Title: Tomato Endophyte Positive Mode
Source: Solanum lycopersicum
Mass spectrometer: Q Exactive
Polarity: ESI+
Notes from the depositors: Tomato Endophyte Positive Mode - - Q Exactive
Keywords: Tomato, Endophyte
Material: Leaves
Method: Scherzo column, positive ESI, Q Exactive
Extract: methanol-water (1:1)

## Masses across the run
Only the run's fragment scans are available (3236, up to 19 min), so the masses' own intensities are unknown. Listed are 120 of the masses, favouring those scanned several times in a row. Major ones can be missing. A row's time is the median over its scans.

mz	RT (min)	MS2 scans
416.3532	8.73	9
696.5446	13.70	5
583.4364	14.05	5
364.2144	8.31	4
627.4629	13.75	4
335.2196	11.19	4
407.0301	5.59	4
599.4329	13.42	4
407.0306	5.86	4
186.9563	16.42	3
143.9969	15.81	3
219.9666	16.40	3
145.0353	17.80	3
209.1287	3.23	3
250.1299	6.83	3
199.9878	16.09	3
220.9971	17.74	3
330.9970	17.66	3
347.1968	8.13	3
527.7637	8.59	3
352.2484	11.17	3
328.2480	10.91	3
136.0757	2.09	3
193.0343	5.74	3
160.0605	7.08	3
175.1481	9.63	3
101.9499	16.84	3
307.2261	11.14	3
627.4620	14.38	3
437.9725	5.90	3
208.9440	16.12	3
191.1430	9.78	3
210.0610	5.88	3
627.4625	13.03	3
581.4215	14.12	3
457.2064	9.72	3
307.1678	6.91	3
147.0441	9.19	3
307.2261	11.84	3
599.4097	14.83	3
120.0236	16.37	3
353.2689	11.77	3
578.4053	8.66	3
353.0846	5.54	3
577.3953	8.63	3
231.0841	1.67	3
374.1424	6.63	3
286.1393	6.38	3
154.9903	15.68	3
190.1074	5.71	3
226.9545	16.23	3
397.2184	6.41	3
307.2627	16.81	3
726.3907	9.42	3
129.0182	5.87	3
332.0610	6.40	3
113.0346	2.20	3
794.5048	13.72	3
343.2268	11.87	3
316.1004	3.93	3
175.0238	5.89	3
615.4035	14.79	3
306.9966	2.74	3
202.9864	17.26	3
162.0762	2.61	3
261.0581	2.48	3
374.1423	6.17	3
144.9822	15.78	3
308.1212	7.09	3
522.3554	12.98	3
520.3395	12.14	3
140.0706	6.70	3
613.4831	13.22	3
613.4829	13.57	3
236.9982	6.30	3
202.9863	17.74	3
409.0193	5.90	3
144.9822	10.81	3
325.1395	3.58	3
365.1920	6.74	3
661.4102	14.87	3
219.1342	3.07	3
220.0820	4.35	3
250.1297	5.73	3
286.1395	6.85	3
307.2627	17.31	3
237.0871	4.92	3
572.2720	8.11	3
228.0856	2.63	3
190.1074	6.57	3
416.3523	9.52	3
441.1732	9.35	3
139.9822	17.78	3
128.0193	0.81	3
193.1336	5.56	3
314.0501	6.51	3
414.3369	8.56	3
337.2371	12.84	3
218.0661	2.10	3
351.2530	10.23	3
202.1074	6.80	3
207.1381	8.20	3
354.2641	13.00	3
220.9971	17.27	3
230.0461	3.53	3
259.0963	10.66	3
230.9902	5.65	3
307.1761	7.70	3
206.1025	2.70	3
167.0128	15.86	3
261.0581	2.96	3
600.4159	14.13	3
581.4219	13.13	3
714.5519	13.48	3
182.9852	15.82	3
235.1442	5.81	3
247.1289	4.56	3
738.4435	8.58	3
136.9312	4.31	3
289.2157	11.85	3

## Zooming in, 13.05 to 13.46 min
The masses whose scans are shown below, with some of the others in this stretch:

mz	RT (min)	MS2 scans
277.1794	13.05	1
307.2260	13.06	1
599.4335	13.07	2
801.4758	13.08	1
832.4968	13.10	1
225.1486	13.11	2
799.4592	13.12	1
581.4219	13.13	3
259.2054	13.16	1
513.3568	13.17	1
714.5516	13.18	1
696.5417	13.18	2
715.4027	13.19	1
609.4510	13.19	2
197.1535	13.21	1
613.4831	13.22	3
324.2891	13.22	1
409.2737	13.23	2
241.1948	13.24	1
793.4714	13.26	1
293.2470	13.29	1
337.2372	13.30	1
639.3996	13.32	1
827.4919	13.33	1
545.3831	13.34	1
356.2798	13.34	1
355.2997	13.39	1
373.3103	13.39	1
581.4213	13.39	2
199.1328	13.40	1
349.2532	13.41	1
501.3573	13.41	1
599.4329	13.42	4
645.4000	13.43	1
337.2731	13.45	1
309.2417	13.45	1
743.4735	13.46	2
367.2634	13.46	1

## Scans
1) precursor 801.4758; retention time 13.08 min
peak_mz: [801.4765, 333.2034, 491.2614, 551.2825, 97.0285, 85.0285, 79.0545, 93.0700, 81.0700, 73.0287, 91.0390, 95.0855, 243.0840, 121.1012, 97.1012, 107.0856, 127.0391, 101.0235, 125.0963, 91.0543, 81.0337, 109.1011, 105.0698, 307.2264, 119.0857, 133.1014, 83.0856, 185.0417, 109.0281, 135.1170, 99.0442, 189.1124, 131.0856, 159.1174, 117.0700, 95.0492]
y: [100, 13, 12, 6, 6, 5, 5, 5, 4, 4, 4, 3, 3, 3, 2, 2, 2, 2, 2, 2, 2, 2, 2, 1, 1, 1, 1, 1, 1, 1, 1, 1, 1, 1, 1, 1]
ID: Ion C43H70NaO12+, likely [M+Na]+ of C43H70O12; structure open. Confidence 0.74.
Annotated peaks:
m/z 801.4765 C43H70NaO12+ precursor
m/z 551.2825 C27H44NaO10+
m/z 491.2614 C25H40NaO8+
m/z 333.2034 C18H30NaO4+
m/z 307.2264 C19H31O3+
m/z 243.0840 C9H16NaO6+
m/z 189.1124 C9H17O4+
m/z 185.0417 C6H10NaO5+
m/z 159.1174 C12H15+
m/z 135.1170 C10H15+
m/z 133.1014 C10H13+
m/z 131.0856 C10H11+
m/z 127.0391 C6H7O3+
m/z 125.0963 C8H13O+
m/z 121.1012 C9H13+
m/z 119.0857 C9H11+
m/z 117.0700 C9H9+
m/z 109.1011 C8H13+
m/z 109.0281 C6H5O2+
m/z 107.0856 C8H11+
m/z 105.0698 C8H9+
m/z 101.0235 C4H5O3+
m/z 99.0442 C5H7O2+
m/z 97.1012 C7H13+
m/z 97.0285 C5H5O2+
m/z 95.0855 C7H11+
m/z 95.0492 C6H7O+
m/z 93.0700 C7H9+
m/z 91.0543 C7H7+
m/z 91.0390 C3H7O3+
m/z 85.0285 C4H5O2+
m/z 83.0856 C6H11+
m/z 81.0700 C6H9+
m/z 81.0337 C5H5O+
m/z 79.0545 C6H7+
m/z 73.0287 C3H5O2+

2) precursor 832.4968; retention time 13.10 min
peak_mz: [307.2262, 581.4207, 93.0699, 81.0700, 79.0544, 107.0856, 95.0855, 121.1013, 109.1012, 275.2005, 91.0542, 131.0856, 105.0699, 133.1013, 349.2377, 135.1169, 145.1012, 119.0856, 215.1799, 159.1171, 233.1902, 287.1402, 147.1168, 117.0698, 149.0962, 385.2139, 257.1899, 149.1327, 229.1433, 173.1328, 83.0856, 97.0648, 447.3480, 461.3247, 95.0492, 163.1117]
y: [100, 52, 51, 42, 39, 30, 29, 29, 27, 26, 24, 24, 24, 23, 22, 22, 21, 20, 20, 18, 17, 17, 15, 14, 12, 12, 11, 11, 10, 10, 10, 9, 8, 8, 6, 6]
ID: Low-mass fragments fit 173.1328 C13H17+, 159.1171 C12H15+, 149.1327 C11H17+, 149.0962 C10H13O+, 147.1168 C11H15+, 145.1012 C11H13+, 135.1169 C10H15+, 133.1013 C10H13+, 131.0856 C10H11+, 121.1013 C9H13+, 119.0856 C9H11+, 117.0698 C9H9+, 109.1012 C8H13+, 107.0856 C8H11+, 105.0699 C8H9+, 97.0648 C6H9O+, 95.0855 C7H11+, 95.0492 C6H7O+, 93.0699 C7H9+, 91.0542 C7H7+, 83.0856 C6H11+, 81.0700 C6H9+, 79.0544 C6H7+. No confident formula. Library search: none.

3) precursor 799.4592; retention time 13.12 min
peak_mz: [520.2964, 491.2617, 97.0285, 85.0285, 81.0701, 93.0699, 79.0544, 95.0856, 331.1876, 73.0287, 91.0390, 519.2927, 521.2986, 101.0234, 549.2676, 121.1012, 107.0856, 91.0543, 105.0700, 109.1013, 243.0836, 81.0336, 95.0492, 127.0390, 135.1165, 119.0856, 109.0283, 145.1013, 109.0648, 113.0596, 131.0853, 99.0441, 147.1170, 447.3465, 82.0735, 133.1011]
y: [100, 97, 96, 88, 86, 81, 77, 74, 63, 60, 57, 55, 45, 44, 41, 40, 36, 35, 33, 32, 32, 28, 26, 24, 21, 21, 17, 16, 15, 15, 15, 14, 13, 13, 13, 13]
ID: Ion formula probably C43H68NaO12+. This ion alone may not settle the call. Confidence 0.73.
Annotated peaks:
m/z 519.2927 C27H44NaO8+
m/z 491.2617 C25H40NaO8+
m/z 331.1876 C18H28NaO4+
m/z 243.0836 C9H16NaO6+
m/z 147.1170 C11H15+
m/z 145.1013 C11H13+
m/z 135.1165 C10H15+
m/z 133.1011 C10H13+
m/z 131.0853 C10H11+
m/z 127.0390 C6H7O3+
m/z 121.1012 C9H13+
m/z 119.0856 C9H11+
m/z 113.0596 C6H9O2+
m/z 109.1013 C8H13+
m/z 109.0648 C7H9O+
m/z 109.0283 C6H5O2+
m/z 107.0856 C8H11+
m/z 105.0700 C8H9+
m/z 101.0234 C4H5O3+
m/z 99.0441 C5H7O2+
m/z 97.0285 C5H5O2+
m/z 95.0856 C7H11+
m/z 95.0492 C6H7O+
m/z 93.0699 C7H9+
m/z 91.0543 C7H7+
m/z 91.0390 C3H7O3+
m/z 85.0285 C4H5O2+
m/z 81.0701 C6H9+
m/z 81.0336 C5H5O+
m/z 79.0544 C6H7+
m/z 73.0287 C3H5O2+

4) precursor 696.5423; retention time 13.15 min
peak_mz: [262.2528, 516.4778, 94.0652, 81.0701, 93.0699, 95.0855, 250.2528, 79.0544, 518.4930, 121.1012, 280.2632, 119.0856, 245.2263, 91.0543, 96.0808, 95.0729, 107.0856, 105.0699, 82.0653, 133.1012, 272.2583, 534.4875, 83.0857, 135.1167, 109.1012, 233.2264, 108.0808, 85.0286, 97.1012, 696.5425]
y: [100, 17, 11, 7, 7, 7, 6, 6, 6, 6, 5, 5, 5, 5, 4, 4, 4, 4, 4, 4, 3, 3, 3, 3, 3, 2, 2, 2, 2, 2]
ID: A weak lead: HexCer 34:3;O2, C40H73NO8, [M+H]+. Confidence 0.56.
Annotated peaks:
m/z 696.5425 C40H74NO8+ precursor
m/z 518.4930 C34H64NO2+
m/z 516.4778 C34H62NO2+
m/z 280.2632 C18H34NO+
m/z 262.2528 C18H32N+
m/z 250.2528 C17H32N+
m/z 245.2263 C18H29+
m/z 121.1012 C9H13+
m/z 119.0856 C9H11+
m/z 107.0856 C8H11+
m/z 96.0808 C6H10N+
m/z 95.0855 C7H11+
m/z 94.0652 C6H8N+
m/z 93.0699 C7H9+
m/z 91.0543 C7H7+
m/z 81.0701 C6H9+
m/z 79.0544 C6H7+

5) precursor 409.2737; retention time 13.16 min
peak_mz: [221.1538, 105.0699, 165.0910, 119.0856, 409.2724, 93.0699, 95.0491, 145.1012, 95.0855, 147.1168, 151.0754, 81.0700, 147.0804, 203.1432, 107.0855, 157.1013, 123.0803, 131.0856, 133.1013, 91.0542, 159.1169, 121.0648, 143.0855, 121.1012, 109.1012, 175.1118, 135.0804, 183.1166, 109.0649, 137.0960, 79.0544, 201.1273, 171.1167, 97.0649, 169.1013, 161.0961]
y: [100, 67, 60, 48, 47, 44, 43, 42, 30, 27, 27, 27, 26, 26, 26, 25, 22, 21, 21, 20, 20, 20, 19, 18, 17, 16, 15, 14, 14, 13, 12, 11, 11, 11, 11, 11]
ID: Ion C27H37O3+, likely [M+H]+ of C27H36O3; structure open. Confidence 0.82. Likely class: Prenol lipids.
Chance of each structure for C27H36O3 [M+H]+:
Apo-10'-violaxanthal, CC(C=CC=O)=CC=CC=C(C)C=CC=C(C)C=CC12OC1(C)CC(O)CC2(C)C (23%)
CC(C=CC=O)=CC=CC=C(C)C=CC=C(C)C1C=C2C(C)(C)CC(O)CC2(C)O1 (in silico) (5%)
CC(=O)CCCC(C)(C)C(=O)C=CC(C)=CC=CC(C)=CC=CC=C(C)C=CC=O (3%)
something else (69%)
Annotated peaks:
m/z 409.2724 C27H37O3+ precursor
m/z 221.1538 C14H21O2+
m/z 203.1432 C14H19O+
m/z 201.1273 C14H17O+
m/z 183.1166 C14H15+
m/z 175.1118 C12H15O+
m/z 171.1167 C13H15+
m/z 169.1013 C13H13+
m/z 165.0910 C10H13O2+
m/z 161.0961 C11H13O+
m/z 159.1169 C12H15+
m/z 157.1013 C12H13+
m/z 151.0754 C9H11O2+
m/z 147.1168 C11H15+
m/z 147.0804 C10H11O+
m/z 145.1012 C11H13+
m/z 143.0855 C11H11+
m/z 137.0960 C9H13O+
m/z 135.0804 C9H11O+
m/z 133.1013 C10H13+
m/z 131.0856 C10H11+
m/z 123.0803 C8H11O+
m/z 121.1012 C9H13+
m/z 121.0648 C8H9O+
m/z 119.0856 C9H11+
m/z 109.1012 C8H13+
m/z 109.0649 C7H9O+
m/z 107.0855 C8H11+
m/z 105.0699 C8H9+
m/z 97.0649 C6H9O+
m/z 95.0855 C7H11+
m/z 95.0491 C6H7O+
m/z 93.0699 C7H9+
m/z 91.0542 C7H7+
m/z 81.0700 C6H9+
m/z 79.0544 C6H7+

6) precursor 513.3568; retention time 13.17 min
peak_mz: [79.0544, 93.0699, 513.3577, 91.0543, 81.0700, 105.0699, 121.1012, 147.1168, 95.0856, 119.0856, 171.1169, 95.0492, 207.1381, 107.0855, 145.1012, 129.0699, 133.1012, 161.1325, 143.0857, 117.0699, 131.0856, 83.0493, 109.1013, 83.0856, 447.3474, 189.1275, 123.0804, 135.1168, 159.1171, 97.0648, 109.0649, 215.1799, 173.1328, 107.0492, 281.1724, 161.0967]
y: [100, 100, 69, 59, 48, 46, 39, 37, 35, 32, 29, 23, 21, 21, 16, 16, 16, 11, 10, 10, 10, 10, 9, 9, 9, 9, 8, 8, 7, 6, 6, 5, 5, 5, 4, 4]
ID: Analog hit: Enoxolone | CC1(C(=O)O)CCC2(C)CCC3(C)C(=C2C1)CC(=O)C1C2(C)CCC(O)C(C)(C)C2CCC13C | [M+H]+ | delta +42.0106 | +C2H2O. So [M+H]+ of C32H48O5. The formula is firmer than the structure.
Annotated peaks:
m/z 513.3577 C32H49O5+ precursor
m/z 189.1275 C13H17O+
m/z 173.1328 C13H17+
m/z 171.1169 C13H15+
m/z 161.1325 C12H17+
m/z 161.0967 C11H13O+
m/z 159.1171 C12H15+
m/z 147.1168 C11H15+
m/z 145.1012 C11H13+
m/z 143.0857 C11H11+
m/z 135.1168 C10H15+
m/z 133.1012 C10H13+
m/z 131.0856 C10H11+
m/z 129.0699 C10H9+
m/z 123.0804 C8H11O+
m/z 121.1012 C9H13+
m/z 119.0856 C9H11+
m/z 117.0699 C9H9+
m/z 109.1013 C8H13+
m/z 109.0649 C7H9O+
m/z 107.0855 C8H11+
m/z 107.0492 C7H7O+
m/z 105.0699 C8H9+
m/z 97.0648 C6H9O+
m/z 95.0856 C7H11+
m/z 95.0492 C6H7O+
m/z 93.0699 C7H9+
m/z 91.0543 C7H7+
m/z 83.0856 C6H11+
m/z 83.0493 C5H7O+
m/z 81.0700 C6H9+
m/z 79.0544 C6H7+

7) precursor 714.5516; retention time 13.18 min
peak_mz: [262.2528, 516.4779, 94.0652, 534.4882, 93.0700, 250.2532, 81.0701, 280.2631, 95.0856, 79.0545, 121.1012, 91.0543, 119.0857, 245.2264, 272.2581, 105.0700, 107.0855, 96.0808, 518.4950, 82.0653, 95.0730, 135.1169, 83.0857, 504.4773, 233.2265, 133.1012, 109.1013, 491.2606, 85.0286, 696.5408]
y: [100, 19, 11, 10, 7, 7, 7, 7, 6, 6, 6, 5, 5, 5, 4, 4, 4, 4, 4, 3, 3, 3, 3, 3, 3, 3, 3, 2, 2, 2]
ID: A weak lead: HexCer 34:2;O3, C40H75NO9, [M+H]+. Confidence 0.62.
Annotated peaks:
m/z 534.4882 C34H64NO3+
m/z 516.4779 C34H62NO2+
m/z 280.2631 C18H34NO+
m/z 272.2581 C16H34NO2+
m/z 262.2528 C18H32N+
m/z 250.2532 C17H32N+
m/z 245.2264 C18H29+
m/z 121.1012 C9H13+
m/z 119.0857 C9H11+
m/z 107.0855 C8H11+
m/z 105.0700 C8H9+
m/z 95.0856 C7H11+
m/z 94.0652 C6H8N+
m/z 93.0700 C7H9+
m/z 91.0543 C7H7+
m/z 81.0701 C6H9+
m/z 79.0545 C6H7+

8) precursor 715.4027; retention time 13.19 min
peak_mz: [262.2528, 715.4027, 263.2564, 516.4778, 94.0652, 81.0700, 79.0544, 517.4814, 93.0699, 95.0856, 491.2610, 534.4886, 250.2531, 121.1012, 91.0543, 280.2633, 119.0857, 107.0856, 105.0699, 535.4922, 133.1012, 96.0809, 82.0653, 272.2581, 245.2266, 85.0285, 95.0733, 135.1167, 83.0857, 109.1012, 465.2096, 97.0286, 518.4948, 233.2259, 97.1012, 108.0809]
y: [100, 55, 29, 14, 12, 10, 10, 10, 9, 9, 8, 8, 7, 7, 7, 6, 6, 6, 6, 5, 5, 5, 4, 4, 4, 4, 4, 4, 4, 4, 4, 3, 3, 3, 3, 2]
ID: Ion formula probably C38H60NaO11+. This ion alone may not settle the call. Much of the strong signal is not assigned to this ion.

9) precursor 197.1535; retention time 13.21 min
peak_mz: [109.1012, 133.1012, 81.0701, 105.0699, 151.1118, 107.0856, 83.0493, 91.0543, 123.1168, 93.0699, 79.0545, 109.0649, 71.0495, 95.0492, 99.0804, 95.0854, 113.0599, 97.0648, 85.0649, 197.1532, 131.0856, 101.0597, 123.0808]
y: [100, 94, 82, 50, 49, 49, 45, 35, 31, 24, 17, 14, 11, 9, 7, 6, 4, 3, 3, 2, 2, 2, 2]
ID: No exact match. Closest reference: 3-hydroxy-4-decenoic acid, CCCCCC=CC(O)CC(=O)O ([M+H-H2O]+ 169.1223), shifted by +28.0313 (+C2H4). That gives C12H21O2+. Reads as C2H4 more (chain two carbons longer, or two methyls).
Annotated peaks:
m/z 197.1532 C12H21O2+ precursor
m/z 151.1118 C10H15O+ (loss of C2H6O)
m/z 133.1012 C10H13+
m/z 131.0856 C10H11+
m/z 123.1168 C9H15+ (loss of C3H6O2)
m/z 123.0808 C8H11O+ (loss of C4H10O)
m/z 113.0599 C6H9O2+ (loss of C6H12)
m/z 109.1012 C8H13+ (loss of C4H8O2)
m/z 109.0649 C7H9O+ (loss of C5H12O)
m/z 107.0856 C8H11+ (loss of C4H10O2)
m/z 105.0699 C8H9+
m/z 101.0597 C5H9O2+ (loss of C7H12)
m/z 99.0804 C6H11O+ (loss of C6H10O)
m/z 97.0648 C6H9O+
m/z 95.0854 C7H11+
m/z 95.0492 C6H7O+
m/z 93.0699 C7H9+
m/z 91.0543 C7H7+
m/z 85.0649 C5H9O+
m/z 83.0493 C5H7O+
m/z 81.0701 C6H9+
m/z 79.0545 C6H7+
m/z 71.0495 C4H7O+

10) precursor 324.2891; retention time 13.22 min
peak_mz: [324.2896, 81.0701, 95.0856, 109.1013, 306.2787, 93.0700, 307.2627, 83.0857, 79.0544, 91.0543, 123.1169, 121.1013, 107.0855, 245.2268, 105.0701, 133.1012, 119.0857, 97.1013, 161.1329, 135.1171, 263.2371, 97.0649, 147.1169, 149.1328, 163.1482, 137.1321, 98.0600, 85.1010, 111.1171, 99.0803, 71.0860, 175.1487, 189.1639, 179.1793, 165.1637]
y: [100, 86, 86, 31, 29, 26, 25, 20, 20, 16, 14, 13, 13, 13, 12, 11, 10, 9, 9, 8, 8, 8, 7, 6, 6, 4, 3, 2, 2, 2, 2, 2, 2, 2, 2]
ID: Ion C20H38NO2+, likely [M+H]+ of C20H37NO2; structure open. Confidence 0.97.
Annotated peaks:
m/z 324.2896 C20H38NO2+ precursor
m/z 307.2627 C20H35O2+ (loss of NH3)
m/z 306.2787 C20H36NO+ (loss of H2O)
m/z 263.2371 C18H31O+ (loss of C2H7NO)
m/z 245.2268 C18H29+
m/z 163.1482 C12H19+
m/z 161.1329 C12H17+
m/z 149.1328 C11H17+
m/z 147.1169 C11H15+
m/z 137.1321 C10H17+
m/z 135.1171 C10H15+
m/z 133.1012 C10H13+
m/z 123.1169 C9H15+
m/z 121.1013 C9H13+
m/z 119.0857 C9H11+
m/z 109.1013 C8H13+
m/z 107.0855 C8H11+
m/z 105.0701 C8H9+
m/z 97.1013 C7H13+
m/z 97.0649 C6H9O+
m/z 95.0856 C7H11+
m/z 93.0700 C7H9+
m/z 91.0543 C7H7+
m/z 83.0857 C6H11+
m/z 81.0701 C6H9+
m/z 79.0544 C6H7+

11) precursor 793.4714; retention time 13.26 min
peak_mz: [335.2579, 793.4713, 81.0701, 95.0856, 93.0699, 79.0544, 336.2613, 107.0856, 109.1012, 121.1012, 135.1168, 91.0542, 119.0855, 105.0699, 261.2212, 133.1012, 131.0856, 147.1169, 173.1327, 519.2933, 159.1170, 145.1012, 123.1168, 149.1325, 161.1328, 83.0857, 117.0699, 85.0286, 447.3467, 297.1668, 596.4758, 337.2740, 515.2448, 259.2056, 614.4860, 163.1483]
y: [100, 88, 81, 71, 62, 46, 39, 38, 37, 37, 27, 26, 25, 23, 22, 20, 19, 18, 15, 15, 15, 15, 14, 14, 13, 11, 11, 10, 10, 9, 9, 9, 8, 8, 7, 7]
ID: Low-mass fragments fit 173.1327 C13H17+, 163.1483 C12H19+, 161.1328 C12H17+, 159.1170 C12H15+, 149.1325 C11H17+, 147.1169 C11H15+, 145.1012 C11H13+, 135.1168 C10H15+, 133.1012 C10H13+, 131.0856 C10H11+, 123.1168 C9H15+, 121.1012 C9H13+, 119.0855 C9H11+, 117.0699 C9H9+, 109.1012 C8H13+, 107.0856 C8H11+, 105.0699 C8H9+, 95.0856 C7H11+, 93.0699 C7H9+, 91.0542 C7H7+, 85.0286 C4H5O2+, 83.0857 C6H11+, 81.0701 C6H9+, 79.0544 C6H7+. No confident formula. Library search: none.

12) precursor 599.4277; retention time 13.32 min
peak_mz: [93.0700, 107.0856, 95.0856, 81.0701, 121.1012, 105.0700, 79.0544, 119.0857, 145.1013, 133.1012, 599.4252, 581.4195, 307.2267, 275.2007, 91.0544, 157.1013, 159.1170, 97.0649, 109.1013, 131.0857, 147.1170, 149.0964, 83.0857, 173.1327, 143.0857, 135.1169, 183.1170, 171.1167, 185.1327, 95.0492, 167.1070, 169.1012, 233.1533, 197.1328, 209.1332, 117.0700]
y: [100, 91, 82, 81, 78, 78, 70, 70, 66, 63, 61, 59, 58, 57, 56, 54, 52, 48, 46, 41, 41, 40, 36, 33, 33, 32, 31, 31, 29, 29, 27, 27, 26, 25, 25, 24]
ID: Neutral losses: H2O to 581.4195. Low-mass fragments fit 173.1327 C13H17+, 171.1167 C13H15+, 169.1012 C13H13+, 159.1170 C12H15+, 157.1013 C12H13+, 149.0964 C10H13O+, 147.1170 C11H15+, 145.1013 C11H13+, 143.0857 C11H11+, 135.1169 C10H15+, 133.1012 C10H13+, 131.0857 C10H11+, 121.1012 C9H13+, 119.0857 C9H11+, 117.0700 C9H9+, 109.1013 C8H13+, 107.0856 C8H11+, 105.0700 C8H9+, 97.0649 C6H9O+, 95.0856 C7H11+, 95.0492 C6H7O+, 93.0700 C7H9+, 91.0544 C7H7+, 83.0857 C6H11+, 81.0701 C6H9+, 79.0544 C6H7+. Ranked ion formulas (unconfirmed): C37H59O6+, score 0.49; C32H59N2O8+, score 0.33; C35H60NaO6+, score 0.10. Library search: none.

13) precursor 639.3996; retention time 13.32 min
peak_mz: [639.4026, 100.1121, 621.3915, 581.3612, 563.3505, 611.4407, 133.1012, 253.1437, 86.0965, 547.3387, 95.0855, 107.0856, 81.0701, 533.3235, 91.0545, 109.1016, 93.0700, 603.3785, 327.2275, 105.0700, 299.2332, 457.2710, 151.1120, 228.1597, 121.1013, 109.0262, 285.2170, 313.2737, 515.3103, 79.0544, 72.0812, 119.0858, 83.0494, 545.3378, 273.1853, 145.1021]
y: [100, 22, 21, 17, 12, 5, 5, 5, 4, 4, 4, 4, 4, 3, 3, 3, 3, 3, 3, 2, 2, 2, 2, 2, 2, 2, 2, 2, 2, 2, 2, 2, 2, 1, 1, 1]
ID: Neutral losses: H2O to 621.3915, 2 H2O to 603.3785. Ranked ion formulas (unconfirmed): C37H55N2O7+, score 0.53. Top candidate: [M+H]+ of C37H54N2O7. If C37H55N2O7+: assigned ions: 621.3915 C37H53N2O6+, 603.3785 C37H51N2O5+, 581.3612 C34H49N2O6+, 563.3505 C34H47N2O5+, 547.3387 C30H47N2O7+, 545.3378 C34H45N2O4+, 533.3235 C29H45N2O7+, 515.3103 C29H43N2O6+, 457.2710 C26H37N2O5+, 327.2275 C17H31N2O4+, 313.2737 C19H37O3+, 299.2332 C16H31N2O3+, 285.2170 C15H29N2O3+, 273.1853 C18H25O2+, 253.1437 C14H21O4+, 228.1597 C12H22NO3+, 151.1120 C10H15O+, 145.1021 C11H13+, 133.1012 C10H13+, 121.1013 C9H13+, 119.0858 C9H11+, 109.1016 C8H13+, 107.0856 C8H11+, 105.0700 C8H9+, 100.1121 C6H14N+, 95.0855 C7H11+, 93.0700 C7H9+, 91.0545 C7H7+, 86.0965 C5H12N+, 83.0494 C5H7O+, 81.0701 C6H9+, 79.0544 C6H7+, 72.0812 C4H10N+. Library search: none.

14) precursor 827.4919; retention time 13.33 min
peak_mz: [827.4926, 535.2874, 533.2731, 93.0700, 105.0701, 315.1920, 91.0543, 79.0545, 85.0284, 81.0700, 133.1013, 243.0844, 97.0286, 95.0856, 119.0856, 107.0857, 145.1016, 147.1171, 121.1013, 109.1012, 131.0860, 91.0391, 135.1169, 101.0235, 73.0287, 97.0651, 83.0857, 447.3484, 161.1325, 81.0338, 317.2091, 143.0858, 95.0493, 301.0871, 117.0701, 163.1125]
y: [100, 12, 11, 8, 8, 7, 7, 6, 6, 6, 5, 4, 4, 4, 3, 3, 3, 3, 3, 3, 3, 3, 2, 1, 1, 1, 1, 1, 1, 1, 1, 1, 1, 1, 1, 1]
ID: Low-mass fragments fit 163.1125 C11H15O+, 161.1325 C12H17+, 147.1171 C11H15+, 145.1016 C11H13+, 143.0858 C11H11+, 135.1169 C10H15+, 133.1013 C10H13+, 131.0860 C10H11+, 121.1013 C9H13+, 119.0856 C9H11+, 117.0701 C9H9+, 109.1012 C8H13+, 107.0857 C8H11+, 105.0701 C8H9+, 101.0235 C4H5O3+, 97.0651 C6H9O+, 97.0286 C5H5O2+, 95.0856 C7H11+, 95.0493 C6H7O+, 93.0700 C7H9+, 91.0543 C7H7+, 91.0391 C3H7O3+, 85.0284 C4H5O2+, 83.0857 C6H11+, 81.0700 C6H9+, 81.0338 C5H5O+, 79.0545 C6H7+, 73.0287 C3H5O2+. No confident formula. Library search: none.

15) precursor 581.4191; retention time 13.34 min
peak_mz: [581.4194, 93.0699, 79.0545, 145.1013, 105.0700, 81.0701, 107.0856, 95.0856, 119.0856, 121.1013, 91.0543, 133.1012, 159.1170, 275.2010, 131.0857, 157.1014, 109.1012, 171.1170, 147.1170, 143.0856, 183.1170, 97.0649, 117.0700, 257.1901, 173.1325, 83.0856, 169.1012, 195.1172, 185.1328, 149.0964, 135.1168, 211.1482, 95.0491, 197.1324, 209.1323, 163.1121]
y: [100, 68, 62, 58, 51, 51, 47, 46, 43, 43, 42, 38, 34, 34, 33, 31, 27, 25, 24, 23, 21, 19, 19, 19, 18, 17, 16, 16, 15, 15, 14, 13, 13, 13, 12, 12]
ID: Ranked ion formulas (unconfirmed): C37H57O5+, score 0.72. If C37H57O5+: fragment formulas: 275.2010 C18H27O2+, 257.1901 C18H25O+, 211.1482 C16H19+, 209.1323 C16H17+, 197.1324 C15H17+, 195.1172 C15H15+, 185.1328 C14H17+, 183.1170 C14H15+, 173.1325 C13H17+, 171.1170 C13H15+, 169.1012 C13H13+, 163.1121 C11H15O+, 159.1170 C12H15+, 157.1014 C12H13+, 149.0964 C10H13O+, 147.1170 C11H15+, 145.1013 C11H13+, 143.0856 C11H11+, 135.1168 C10H15+, 133.1012 C10H13+, 131.0857 C10H11+, 121.1013 C9H13+, 119.0856 C9H11+, 117.0700 C9H9+, 109.1012 C8H13+, 107.0856 C8H11+, 105.0700 C8H9+, 97.0649 C6H9O+, 95.0856 C7H11+, 95.0491 C6H7O+, 93.0699 C7H9+, 91.0543 C7H7+, 83.0856 C6H11+, 81.0701 C6H9+, 79.0545 C6H7+. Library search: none.

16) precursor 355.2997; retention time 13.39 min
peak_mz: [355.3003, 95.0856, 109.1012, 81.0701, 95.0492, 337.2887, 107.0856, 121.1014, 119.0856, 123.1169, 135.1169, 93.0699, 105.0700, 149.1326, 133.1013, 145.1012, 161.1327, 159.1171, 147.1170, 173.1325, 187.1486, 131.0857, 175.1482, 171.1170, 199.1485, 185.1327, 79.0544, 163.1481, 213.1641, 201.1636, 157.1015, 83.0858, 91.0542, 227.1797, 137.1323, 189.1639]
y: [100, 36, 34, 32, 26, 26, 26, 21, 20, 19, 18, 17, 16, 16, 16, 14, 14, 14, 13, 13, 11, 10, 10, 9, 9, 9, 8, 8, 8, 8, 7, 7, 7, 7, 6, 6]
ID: Ion formula C25H39O+; adduct and structure open. Confidence 0.99.
Annotated peaks:
m/z 355.3003 C25H39O+ precursor
m/z 337.2887 C25H37+ (loss of H2O)
m/z 227.1797 C17H23+
m/z 213.1641 C16H21+
m/z 201.1636 C15H21+
m/z 199.1485 C15H19+
m/z 189.1639 C14H21+
m/z 187.1486 C14H19+
m/z 185.1327 C14H17+
m/z 175.1482 C13H19+
m/z 173.1325 C13H17+
m/z 171.1170 C13H15+
m/z 163.1481 C12H19+
m/z 161.1327 C12H17+
m/z 159.1171 C12H15+
m/z 157.1015 C12H13+
m/z 149.1326 C11H17+
m/z 147.1170 C11H15+
m/z 145.1012 C11H13+
m/z 137.1323 C10H17+
m/z 135.1169 C10H15+
m/z 133.1013 C10H13+
m/z 131.0857 C10H11+
m/z 123.1169 C9H15+
m/z 121.1014 C9H13+
m/z 119.0856 C9H11+
m/z 109.1012 C8H13+
m/z 107.0856 C8H11+
m/z 105.0700 C8H9+
m/z 95.0856 C7H11+
m/z 95.0492 C6H7O+
m/z 93.0699 C7H9+
m/z 91.0542 C7H7+
m/z 83.0858 C6H11+
m/z 81.0701 C6H9+
m/z 79.0544 C6H7+

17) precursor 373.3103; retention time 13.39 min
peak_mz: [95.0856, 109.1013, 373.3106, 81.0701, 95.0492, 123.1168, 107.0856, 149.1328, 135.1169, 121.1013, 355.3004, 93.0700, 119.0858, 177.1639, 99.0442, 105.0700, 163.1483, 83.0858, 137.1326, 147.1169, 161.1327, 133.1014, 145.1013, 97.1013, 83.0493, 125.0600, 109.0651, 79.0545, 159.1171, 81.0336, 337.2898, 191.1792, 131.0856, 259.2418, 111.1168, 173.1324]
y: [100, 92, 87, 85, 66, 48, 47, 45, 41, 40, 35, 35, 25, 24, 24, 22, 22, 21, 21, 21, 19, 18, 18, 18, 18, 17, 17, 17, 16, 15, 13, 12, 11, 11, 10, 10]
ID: Ion formula C25H41O2+; adduct and structure open. Confidence 0.99. Likely class: Prenol lipids.
Annotated peaks:
m/z 373.3106 C25H41O2+ precursor
m/z 355.3004 C25H39O+ (loss of H2O)
m/z 337.2898 C25H37+ (loss of 2 H2O)
m/z 259.2418 C19H31+
m/z 191.1792 C14H23+
m/z 177.1639 C13H21+
m/z 173.1324 C13H17+
m/z 163.1483 C12H19+
m/z 161.1327 C12H17+
m/z 159.1171 C12H15+
m/z 149.1328 C11H17+
m/z 147.1169 C11H15+
m/z 145.1013 C11H13+
m/z 137.1326 C10H17+
m/z 135.1169 C10H15+
m/z 133.1014 C10H13+
m/z 131.0856 C10H11+
m/z 125.0600 C7H9O2+
m/z 123.1168 C9H15+
m/z 121.1013 C9H13+
m/z 119.0858 C9H11+
m/z 111.1168 C8H15+
m/z 109.1013 C8H13+
m/z 109.0651 C7H9O+
m/z 107.0856 C8H11+
m/z 105.0700 C8H9+
m/z 99.0442 C5H7O2+
m/z 97.1013 C7H13+
m/z 95.0856 C7H11+
m/z 95.0492 C6H7O+
m/z 93.0700 C7H9+
m/z 83.0858 C6H11+
m/z 83.0493 C5H7O+
m/z 81.0701 C6H9+
m/z 81.0336 C5H5O+
m/z 79.0545 C6H7+

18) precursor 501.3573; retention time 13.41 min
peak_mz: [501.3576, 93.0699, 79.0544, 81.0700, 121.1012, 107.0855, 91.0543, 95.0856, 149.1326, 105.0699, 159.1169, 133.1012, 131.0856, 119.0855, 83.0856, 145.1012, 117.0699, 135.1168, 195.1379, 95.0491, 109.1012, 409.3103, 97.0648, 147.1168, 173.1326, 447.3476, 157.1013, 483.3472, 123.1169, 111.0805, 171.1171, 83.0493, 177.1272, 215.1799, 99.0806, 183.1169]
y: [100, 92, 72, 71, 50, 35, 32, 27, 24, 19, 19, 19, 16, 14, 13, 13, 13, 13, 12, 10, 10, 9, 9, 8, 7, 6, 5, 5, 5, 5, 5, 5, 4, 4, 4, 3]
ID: Ion formula C31H49O5+; adduct and structure open. Confidence 0.91.
Annotated peaks:
m/z 501.3576 C31H49O5+ precursor
m/z 483.3472 C31H47O4+ (loss of H2O)
m/z 447.3476 C28H47O4+ (loss of C3H2O)
m/z 409.3103 C28H41O2+ (loss of C3H8O3)
m/z 215.1799 C16H23+
m/z 195.1379 C12H19O2+
m/z 177.1272 C12H17O+
m/z 173.1326 C13H17+
m/z 171.1171 C13H15+
m/z 159.1169 C12H15+
m/z 157.1013 C12H13+
m/z 149.1326 C11H17+
m/z 147.1168 C11H15+
m/z 145.1012 C11H13+
m/z 135.1168 C10H15+
m/z 133.1012 C10H13+
m/z 131.0856 C10H11+
m/z 123.1169 C9H15+
m/z 121.1012 C9H13+
m/z 119.0855 C9H11+
m/z 117.0699 C9H9+
m/z 111.0805 C7H11O+
m/z 109.1012 C8H13+
m/z 107.0855 C8H11+
m/z 105.0699 C8H9+
m/z 99.0806 C6H11O+
m/z 97.0648 C6H9O+
m/z 95.0856 C7H11+
m/z 95.0491 C6H7O+
m/z 93.0699 C7H9+
m/z 91.0543 C7H7+
m/z 83.0856 C6H11+
m/z 83.0493 C5H7O+
m/z 81.0700 C6H9+
m/z 79.0544 C6H7+

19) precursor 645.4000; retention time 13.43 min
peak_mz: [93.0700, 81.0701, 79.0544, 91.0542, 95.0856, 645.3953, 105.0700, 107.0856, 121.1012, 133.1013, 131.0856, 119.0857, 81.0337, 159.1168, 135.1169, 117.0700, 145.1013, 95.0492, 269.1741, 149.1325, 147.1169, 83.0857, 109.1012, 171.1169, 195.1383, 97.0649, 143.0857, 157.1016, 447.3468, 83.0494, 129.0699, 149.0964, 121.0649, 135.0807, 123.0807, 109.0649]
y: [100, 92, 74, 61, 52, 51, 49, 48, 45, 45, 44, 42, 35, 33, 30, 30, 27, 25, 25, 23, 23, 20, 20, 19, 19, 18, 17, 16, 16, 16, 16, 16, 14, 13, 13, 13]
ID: Ranked ion formulas (unconfirmed): C37H57O9+, score 0.70. Top candidate: [M+H]+ of C37H56O9. If C37H57O9+: fragments: 447.3468 C28H47O4+, 269.1741 C15H25O4+, 195.1383 C12H19O2+, 171.1169 C13H15+, 159.1168 C12H15+, 157.1016 C12H13+, 149.1325 C11H17+, 149.0964 C10H13O+, 147.1169 C11H15+, 145.1013 C11H13+, 143.0857 C11H11+, 135.1169 C10H15+, 135.0807 C9H11O+, 133.1013 C10H13+, 131.0856 C10H11+, 129.0699 C10H9+, 123.0807 C8H11O+, 121.1012 C9H13+, 121.0649 C8H9O+, 119.0857 C9H11+, 117.0700 C9H9+, 109.1012 C8H13+, 109.0649 C7H9O+, 107.0856 C8H11+, 105.0700 C8H9+, 97.0649 C6H9O+, 95.0856 C7H11+, 95.0492 C6H7O+, 93.0700 C7H9+, 91.0542 C7H7+, 83.0857 C6H11+, 83.0494 C5H7O+, 81.0701 C6H9+, 81.0337 C5H5O+, 79.0544 C6H7+. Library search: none.

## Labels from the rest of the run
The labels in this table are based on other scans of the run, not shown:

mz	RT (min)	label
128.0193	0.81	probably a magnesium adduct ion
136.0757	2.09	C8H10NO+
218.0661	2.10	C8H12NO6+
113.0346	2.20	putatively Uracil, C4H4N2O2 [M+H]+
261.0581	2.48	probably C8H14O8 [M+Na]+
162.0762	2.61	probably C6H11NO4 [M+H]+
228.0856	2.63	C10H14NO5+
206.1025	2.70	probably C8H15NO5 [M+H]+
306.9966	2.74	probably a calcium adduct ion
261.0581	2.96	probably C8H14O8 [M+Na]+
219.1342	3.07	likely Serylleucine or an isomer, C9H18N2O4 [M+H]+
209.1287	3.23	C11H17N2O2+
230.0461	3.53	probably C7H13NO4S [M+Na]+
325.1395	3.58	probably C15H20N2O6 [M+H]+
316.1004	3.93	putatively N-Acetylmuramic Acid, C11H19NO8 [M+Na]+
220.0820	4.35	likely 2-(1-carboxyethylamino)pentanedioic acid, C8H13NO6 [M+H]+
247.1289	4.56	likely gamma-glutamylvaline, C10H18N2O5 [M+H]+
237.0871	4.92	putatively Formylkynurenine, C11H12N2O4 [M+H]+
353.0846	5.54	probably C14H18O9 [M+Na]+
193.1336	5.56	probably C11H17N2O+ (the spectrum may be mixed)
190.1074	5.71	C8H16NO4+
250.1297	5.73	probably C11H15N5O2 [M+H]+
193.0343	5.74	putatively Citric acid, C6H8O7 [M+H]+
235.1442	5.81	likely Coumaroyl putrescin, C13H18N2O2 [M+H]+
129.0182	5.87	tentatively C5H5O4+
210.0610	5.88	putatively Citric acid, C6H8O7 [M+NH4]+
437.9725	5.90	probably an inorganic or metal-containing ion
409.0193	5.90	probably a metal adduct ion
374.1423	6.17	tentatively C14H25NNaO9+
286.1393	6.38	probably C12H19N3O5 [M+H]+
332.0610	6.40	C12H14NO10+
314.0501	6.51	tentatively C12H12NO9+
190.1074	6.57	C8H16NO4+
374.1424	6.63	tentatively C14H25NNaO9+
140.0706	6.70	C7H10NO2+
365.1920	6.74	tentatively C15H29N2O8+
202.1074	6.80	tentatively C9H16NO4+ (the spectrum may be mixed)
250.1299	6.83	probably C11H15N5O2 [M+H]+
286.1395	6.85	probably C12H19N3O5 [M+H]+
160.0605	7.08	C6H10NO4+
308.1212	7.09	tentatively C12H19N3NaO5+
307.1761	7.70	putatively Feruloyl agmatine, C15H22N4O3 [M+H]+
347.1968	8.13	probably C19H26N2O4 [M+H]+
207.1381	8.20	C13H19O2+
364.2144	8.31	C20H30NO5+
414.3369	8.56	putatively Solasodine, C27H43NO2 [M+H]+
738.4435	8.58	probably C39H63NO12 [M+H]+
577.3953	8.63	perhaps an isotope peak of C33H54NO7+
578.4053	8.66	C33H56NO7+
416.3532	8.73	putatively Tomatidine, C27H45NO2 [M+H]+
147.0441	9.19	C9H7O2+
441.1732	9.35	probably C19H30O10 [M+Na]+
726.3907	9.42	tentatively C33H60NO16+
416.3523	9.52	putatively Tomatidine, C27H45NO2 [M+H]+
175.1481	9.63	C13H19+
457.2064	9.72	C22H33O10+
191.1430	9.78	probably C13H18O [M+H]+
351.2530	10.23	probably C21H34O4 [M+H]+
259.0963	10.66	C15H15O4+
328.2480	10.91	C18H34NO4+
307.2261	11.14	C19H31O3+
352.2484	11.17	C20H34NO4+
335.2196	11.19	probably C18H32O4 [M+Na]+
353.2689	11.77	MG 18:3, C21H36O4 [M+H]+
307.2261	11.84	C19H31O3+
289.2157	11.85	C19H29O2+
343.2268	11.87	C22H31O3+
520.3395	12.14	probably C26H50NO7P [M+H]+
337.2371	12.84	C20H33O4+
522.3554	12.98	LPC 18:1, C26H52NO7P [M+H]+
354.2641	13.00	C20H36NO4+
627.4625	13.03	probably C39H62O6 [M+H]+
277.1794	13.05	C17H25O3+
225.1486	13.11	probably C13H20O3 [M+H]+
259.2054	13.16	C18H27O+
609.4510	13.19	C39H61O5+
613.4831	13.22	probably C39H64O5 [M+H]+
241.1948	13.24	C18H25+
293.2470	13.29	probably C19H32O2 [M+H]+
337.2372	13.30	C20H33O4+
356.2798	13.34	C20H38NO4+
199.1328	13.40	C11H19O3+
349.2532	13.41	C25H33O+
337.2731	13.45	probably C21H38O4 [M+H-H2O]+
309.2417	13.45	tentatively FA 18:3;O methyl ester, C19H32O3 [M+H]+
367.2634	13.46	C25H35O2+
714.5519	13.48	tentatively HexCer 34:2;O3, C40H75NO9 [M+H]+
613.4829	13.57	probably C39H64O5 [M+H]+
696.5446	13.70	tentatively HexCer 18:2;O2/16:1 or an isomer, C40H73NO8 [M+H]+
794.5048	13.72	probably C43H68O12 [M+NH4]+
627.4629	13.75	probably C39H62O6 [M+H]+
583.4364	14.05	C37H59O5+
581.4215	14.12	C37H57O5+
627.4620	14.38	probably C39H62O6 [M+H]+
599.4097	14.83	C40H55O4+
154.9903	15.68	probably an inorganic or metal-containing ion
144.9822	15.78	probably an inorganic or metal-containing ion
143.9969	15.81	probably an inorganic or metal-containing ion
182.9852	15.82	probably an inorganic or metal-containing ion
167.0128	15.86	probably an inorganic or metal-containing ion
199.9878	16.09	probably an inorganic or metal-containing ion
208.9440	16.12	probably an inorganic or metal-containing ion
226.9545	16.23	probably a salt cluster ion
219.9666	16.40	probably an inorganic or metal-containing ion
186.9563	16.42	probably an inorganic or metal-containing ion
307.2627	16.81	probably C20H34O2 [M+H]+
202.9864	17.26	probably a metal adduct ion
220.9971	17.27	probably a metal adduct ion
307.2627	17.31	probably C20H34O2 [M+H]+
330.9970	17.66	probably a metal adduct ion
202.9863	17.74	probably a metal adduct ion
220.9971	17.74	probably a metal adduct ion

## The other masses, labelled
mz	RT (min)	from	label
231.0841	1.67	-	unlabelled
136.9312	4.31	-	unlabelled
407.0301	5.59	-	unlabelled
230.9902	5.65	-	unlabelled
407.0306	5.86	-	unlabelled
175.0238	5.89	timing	probably [M+H-H2O]+ of the molecule that gives 210.0610 (putatively Citric acid)
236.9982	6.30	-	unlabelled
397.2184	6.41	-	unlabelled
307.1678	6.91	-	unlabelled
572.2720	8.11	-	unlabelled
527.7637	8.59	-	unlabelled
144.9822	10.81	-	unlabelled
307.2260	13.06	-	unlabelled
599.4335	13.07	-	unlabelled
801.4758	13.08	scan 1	probably C43H70O12 [M+Na]+
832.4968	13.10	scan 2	unlabelled
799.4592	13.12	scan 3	tentatively C43H68NaO12+
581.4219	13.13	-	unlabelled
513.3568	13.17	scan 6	probably C32H48O5 [M+H]+
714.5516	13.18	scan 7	tentatively HexCer 34:2;O3, C40H75NO9 [M+H]+
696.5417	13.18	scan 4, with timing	tentatively HexCer 34:3;O2, C40H73NO8 [M+H]+, though it may just be [M+H-H2O]+ of the molecule that gives 714.5516 (tentatively HexCer 34:2;O3)
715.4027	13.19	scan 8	tentatively C38H60NaO11+ (the spectrum may be mixed)
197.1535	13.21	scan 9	C12H21O2+
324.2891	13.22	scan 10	probably C20H37NO2 [M+H]+
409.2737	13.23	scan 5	probably C27H36O3 [M+H]+
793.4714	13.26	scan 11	unlabelled
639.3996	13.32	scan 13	unlabelled
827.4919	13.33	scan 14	unlabelled
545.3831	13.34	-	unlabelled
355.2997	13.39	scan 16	C25H39O+
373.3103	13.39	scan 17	C25H41O2+
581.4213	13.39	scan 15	unlabelled
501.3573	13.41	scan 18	C31H49O5+
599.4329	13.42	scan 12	unlabelled
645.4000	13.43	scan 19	unlabelled
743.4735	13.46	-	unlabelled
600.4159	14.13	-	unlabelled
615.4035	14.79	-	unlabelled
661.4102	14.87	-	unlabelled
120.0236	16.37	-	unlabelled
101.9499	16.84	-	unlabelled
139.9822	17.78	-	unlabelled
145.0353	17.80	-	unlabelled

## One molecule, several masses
- At 5.88 min, 2 masses probably come from one molecule, putatively Citric acid (C6H8O7): 210.0610 [M+NH4]+ and 175.0238 [M+H-H2O]+.